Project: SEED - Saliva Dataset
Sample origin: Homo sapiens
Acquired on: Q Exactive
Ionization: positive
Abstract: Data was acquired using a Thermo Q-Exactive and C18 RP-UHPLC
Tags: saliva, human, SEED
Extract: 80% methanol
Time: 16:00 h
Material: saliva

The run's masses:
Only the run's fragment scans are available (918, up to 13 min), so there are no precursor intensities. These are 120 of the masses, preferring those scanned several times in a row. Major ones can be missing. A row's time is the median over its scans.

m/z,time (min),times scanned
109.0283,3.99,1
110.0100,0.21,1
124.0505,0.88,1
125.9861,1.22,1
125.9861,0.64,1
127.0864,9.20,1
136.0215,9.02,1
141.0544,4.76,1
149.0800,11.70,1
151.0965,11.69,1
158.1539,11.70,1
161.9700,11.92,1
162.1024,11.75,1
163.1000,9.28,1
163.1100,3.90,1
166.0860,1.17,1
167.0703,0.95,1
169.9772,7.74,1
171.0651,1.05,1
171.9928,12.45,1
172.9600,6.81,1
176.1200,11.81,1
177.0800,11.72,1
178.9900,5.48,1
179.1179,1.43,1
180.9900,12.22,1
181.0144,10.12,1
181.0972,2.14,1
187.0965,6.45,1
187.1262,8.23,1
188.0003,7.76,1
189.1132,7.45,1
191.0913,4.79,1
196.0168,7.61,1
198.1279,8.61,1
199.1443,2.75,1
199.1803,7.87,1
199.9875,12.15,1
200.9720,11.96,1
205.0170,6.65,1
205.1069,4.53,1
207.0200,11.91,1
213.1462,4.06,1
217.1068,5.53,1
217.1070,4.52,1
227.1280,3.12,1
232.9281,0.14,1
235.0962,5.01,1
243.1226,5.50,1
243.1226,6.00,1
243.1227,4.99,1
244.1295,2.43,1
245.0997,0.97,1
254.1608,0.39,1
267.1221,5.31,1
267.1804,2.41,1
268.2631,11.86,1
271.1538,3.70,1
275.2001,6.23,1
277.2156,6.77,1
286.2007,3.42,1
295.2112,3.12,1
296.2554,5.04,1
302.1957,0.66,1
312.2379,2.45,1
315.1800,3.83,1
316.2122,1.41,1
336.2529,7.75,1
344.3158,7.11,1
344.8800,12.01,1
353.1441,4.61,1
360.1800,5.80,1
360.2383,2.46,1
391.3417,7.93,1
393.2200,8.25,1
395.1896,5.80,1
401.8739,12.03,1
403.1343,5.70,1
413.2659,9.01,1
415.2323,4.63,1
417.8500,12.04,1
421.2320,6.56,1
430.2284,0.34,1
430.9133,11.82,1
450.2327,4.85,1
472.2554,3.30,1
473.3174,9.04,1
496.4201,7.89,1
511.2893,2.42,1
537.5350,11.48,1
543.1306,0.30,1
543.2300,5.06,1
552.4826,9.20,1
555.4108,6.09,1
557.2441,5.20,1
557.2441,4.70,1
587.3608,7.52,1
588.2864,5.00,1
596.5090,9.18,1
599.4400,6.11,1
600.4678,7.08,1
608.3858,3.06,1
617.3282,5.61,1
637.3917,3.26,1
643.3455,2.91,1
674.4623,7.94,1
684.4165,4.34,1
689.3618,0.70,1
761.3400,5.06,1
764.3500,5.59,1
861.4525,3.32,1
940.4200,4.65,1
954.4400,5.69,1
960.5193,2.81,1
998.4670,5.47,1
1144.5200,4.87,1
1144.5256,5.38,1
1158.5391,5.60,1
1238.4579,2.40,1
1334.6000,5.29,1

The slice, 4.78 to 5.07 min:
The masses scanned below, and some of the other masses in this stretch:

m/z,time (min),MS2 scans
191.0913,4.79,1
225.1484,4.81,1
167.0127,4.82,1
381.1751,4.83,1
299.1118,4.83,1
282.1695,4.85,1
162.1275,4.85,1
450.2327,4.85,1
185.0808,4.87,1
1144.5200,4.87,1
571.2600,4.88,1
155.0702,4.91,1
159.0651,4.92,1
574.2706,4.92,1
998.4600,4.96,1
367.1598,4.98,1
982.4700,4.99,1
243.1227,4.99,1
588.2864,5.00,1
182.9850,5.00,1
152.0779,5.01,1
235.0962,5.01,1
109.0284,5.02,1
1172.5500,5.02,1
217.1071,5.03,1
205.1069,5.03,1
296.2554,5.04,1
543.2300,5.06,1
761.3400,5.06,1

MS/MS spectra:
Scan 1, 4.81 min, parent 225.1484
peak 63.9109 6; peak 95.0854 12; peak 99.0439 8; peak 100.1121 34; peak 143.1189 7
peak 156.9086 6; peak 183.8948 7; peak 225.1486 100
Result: The ion is C13H21O3+. This scan alone may not settle the call.

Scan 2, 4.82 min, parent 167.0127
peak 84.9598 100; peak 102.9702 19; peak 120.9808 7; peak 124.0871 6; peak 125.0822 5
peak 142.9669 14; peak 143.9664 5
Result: Likely calcium adduct ion: CaC5H7N2O2+.

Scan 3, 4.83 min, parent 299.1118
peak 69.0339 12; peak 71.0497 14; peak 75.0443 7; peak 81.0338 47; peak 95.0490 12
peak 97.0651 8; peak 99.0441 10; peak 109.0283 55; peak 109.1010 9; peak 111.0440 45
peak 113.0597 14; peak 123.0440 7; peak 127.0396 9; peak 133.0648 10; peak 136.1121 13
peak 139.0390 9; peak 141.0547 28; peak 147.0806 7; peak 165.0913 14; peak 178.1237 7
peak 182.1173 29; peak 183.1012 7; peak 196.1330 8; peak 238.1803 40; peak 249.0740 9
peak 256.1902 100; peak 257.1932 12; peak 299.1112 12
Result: Assigned ions: 111.0440 C6H7O2+, 109.0283 C6H5O2+, 81.0338 C5H5O+. Tentative composition C14H19O7+.
Candidates for C14H18O7 [M+H]+, with the chance of each: CC(=O)OCC1OC(Oc2ccccc2)C(O)C(O)C1O 21%; other 79%

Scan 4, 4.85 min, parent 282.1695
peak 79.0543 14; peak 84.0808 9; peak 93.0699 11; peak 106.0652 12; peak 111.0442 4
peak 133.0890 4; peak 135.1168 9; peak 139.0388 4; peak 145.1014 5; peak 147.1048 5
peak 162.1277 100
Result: Assigned product ions: 162.1277 C11H16N+, 106.0652 C7H8N+, 93.0699 C7H9+, 79.0543 C6H7+. Ion C15H24NO4+, likely [M+H]+ of C15H23NO4; structure open. Likely class: Carboxylic acids and derivatives.

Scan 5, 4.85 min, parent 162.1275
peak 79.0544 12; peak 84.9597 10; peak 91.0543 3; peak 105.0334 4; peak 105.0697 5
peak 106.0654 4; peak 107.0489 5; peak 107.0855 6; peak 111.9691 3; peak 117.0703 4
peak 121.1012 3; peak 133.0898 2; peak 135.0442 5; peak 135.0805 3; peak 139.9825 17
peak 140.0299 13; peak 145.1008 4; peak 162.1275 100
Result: Assigned product ions: 117.0703 C9H9+, 107.0855 C8H11+, 105.0697 C8H9+, 79.0544 C6H7+. Tentative composition C11H16N+.

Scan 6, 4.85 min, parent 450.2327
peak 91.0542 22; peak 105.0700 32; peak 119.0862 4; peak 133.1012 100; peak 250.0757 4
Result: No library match. Ranked ion formulas (unconfirmed): C20H36NO10+ 0.88. The first would be C20H32O10 as [M+NH4]+. If C20H36NO10+: fragment formulas: 133.1012 C10H13+, 119.0862 C9H11+, 105.0700 C8H9+, 91.0542 C7H7+.

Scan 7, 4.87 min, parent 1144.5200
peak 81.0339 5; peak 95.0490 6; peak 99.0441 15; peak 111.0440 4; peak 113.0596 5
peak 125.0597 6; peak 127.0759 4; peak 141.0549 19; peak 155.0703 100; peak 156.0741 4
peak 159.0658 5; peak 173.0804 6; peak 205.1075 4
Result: Tentative composition C54H82NO25+. This ion alone may not settle the call.

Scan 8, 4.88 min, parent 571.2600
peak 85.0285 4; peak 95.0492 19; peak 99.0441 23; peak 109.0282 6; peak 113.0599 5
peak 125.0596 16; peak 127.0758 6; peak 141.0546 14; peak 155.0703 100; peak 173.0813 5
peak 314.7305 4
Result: Peaks explained: 155.0703 C8H11O3+, 141.0546 C7H9O3+, 127.0758 C7H11O2+, 125.0596 C7H9O2+, 99.0441 C5H7O2+, 95.0492 C6H7O+. Ion C24H43O15+, likely [M+H]+ of C24H42O15; structure open.
Candidates for C24H44O16 [M+H-H2O]+, with the chance of each: COCC1OC(OC2C(COC)OC(OC3C(COC)OC(O)C(OC)C3O)C(OC)C2O)C(OC)C(O)C1O 14%; COCC1OC(OC2C(COC)OC(OC3C(COC)OC(O)C(O)C3OC)C(O)C2OC)C(O)C(OC)C1O 6%; COC1C(O)OC(CO)C(OC2OC(CO)C(OC3OC(CO)C(O)C(OC)C3OC)C(OC)C2OC)C1OC 4%; other 76%

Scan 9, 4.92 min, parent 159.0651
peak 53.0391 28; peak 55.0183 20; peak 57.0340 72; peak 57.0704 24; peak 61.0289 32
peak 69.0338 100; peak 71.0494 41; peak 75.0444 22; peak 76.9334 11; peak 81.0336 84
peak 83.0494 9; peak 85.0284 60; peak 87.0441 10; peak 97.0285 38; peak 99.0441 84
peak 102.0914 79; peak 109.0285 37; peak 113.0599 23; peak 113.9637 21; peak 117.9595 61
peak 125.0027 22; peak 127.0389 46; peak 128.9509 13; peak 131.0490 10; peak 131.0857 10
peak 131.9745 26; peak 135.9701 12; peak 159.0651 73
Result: Fragments: 99.0441 C5H7O2+, 81.0336 C5H5O+, 69.0338 C4H5O+. Ion C7H11O4+, likely [M+H]+ of C7H10O4; structure open.

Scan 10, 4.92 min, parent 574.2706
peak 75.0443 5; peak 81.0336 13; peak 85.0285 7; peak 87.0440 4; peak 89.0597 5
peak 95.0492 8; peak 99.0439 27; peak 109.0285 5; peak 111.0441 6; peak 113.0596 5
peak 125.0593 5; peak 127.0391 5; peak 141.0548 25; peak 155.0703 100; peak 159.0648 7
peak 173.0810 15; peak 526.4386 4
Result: Fragment formulas: 155.0703 C8H11O3+, 141.0548 C7H9O3+, 99.0439 C5H7O2+. Ion C23H44NO15+, likely [M+NH4]+ of C23H40O15; structure open.

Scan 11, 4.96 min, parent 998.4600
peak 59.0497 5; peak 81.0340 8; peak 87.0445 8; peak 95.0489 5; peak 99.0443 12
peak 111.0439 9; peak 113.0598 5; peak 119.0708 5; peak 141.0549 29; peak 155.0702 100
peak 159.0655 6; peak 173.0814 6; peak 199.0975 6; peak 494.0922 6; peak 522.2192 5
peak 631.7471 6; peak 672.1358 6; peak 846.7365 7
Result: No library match. No confident formula. By mass alone: 141.0549 C7H9O3+, 113.0598 C6H9O2+, 99.0443 C5H7O2+, 87.0445 C4H7O2+, 81.0340 C5H5O+.

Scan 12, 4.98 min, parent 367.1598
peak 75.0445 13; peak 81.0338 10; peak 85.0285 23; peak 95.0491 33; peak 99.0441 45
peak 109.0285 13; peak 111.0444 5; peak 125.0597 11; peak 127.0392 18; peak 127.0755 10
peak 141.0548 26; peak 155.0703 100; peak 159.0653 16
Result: Tentative composition C15H27O10+.

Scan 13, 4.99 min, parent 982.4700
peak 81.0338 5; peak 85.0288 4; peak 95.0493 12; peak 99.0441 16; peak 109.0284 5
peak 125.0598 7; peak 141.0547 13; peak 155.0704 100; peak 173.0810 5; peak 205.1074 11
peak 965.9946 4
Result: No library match. No confident formula. By mass alone: 155.0704 C8H11O3+, 141.0547 C7H9O3+, 125.0598 C7H9O2+, 99.0441 C5H7O2+, 95.0493 C6H7O+.

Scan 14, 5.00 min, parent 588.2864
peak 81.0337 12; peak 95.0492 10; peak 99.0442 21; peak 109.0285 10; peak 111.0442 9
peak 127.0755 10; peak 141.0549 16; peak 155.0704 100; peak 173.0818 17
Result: Peaks explained: 173.0818 C8H13O4+, 155.0704 C8H11O3+, 141.0549 C7H9O3+, 127.0755 C7H11O2+, 99.0442 C5H7O2+, 81.0337 C5H5O+. Tentative composition C24H46NO15+.

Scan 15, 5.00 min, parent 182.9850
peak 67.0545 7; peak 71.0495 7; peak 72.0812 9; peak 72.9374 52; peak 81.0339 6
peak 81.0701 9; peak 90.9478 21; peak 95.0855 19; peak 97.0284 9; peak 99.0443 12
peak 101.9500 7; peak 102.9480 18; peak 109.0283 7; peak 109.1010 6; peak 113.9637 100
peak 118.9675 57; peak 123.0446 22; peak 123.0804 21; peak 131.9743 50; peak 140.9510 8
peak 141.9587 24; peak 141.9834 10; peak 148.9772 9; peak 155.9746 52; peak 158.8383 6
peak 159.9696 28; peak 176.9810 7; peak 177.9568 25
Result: Reads as inorganic or metal-containing ion. This scan alone may not settle the call.

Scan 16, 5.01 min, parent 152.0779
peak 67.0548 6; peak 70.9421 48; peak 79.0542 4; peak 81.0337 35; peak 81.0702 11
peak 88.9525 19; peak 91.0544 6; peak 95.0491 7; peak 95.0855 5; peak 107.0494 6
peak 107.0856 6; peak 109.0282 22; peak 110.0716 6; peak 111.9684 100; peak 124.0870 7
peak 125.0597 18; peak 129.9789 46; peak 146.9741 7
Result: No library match. No confident formula.

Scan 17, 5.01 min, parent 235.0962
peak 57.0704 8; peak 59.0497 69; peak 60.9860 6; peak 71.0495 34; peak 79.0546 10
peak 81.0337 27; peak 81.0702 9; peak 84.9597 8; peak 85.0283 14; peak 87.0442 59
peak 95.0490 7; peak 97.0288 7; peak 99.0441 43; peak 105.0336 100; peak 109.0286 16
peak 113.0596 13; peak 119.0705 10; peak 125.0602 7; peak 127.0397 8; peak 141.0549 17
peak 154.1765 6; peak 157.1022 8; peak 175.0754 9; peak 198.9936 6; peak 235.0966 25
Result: Fragments: 105.0336 C7H5O+, 99.0441 C5H7O2+, 87.0442 C4H7O2+, 81.0337 C5H5O+, 71.0495 C4H7O+, 59.0497 C3H7O+. The ion is C13H15O4+.

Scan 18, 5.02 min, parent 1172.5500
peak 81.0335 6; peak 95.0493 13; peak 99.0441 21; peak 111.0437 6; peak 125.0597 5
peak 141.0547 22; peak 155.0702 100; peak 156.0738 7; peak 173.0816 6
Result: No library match. No confident formula. By mass alone: 141.0547 C7H9O3+, 99.0441 C5H7O2+, 95.0493 C6H7O+, 81.0335 C5H5O+.

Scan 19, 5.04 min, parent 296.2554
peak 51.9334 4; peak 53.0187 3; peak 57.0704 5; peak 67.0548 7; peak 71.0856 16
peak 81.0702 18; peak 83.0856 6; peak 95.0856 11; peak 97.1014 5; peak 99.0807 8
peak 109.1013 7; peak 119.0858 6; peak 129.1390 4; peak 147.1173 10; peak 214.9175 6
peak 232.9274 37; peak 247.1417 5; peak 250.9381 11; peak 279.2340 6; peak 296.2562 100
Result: Reads as inorganic or metal-containing ion. This scan alone may not settle the call.

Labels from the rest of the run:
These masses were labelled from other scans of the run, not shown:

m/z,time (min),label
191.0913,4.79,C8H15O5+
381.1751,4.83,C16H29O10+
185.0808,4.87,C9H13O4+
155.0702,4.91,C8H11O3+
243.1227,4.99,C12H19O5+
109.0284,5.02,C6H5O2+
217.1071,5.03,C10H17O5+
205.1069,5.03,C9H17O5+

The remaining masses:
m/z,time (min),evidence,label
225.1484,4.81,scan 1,probably C13H21O3+
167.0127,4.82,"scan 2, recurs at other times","probably a calcium adduct ion (perhaps background, or a peak's tail)"
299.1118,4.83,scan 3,tentatively C14H19O7+
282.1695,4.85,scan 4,probably C15H23NO4 [M+H]+
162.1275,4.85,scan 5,tentatively C11H16N+
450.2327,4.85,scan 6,not assigned
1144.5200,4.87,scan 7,tentatively C54H82NO25+
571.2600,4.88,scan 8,probably C24H42O15 [M+H]+
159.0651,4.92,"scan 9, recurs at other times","probably C7H10O4 [M+H]+ (perhaps background, or a peak's tail)"
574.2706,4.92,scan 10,probably C23H40O15 [M+NH4]+
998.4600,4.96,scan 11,not assigned
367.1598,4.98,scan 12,tentatively C15H27O10+
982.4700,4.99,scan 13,not assigned
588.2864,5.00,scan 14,tentatively C24H46NO15+
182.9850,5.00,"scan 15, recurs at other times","probably an inorganic or metal-containing ion (perhaps background, or a peak's tail)"
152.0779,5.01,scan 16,not assigned
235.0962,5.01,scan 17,C13H15O4+
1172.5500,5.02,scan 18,not assigned
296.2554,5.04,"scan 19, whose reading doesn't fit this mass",not assigned
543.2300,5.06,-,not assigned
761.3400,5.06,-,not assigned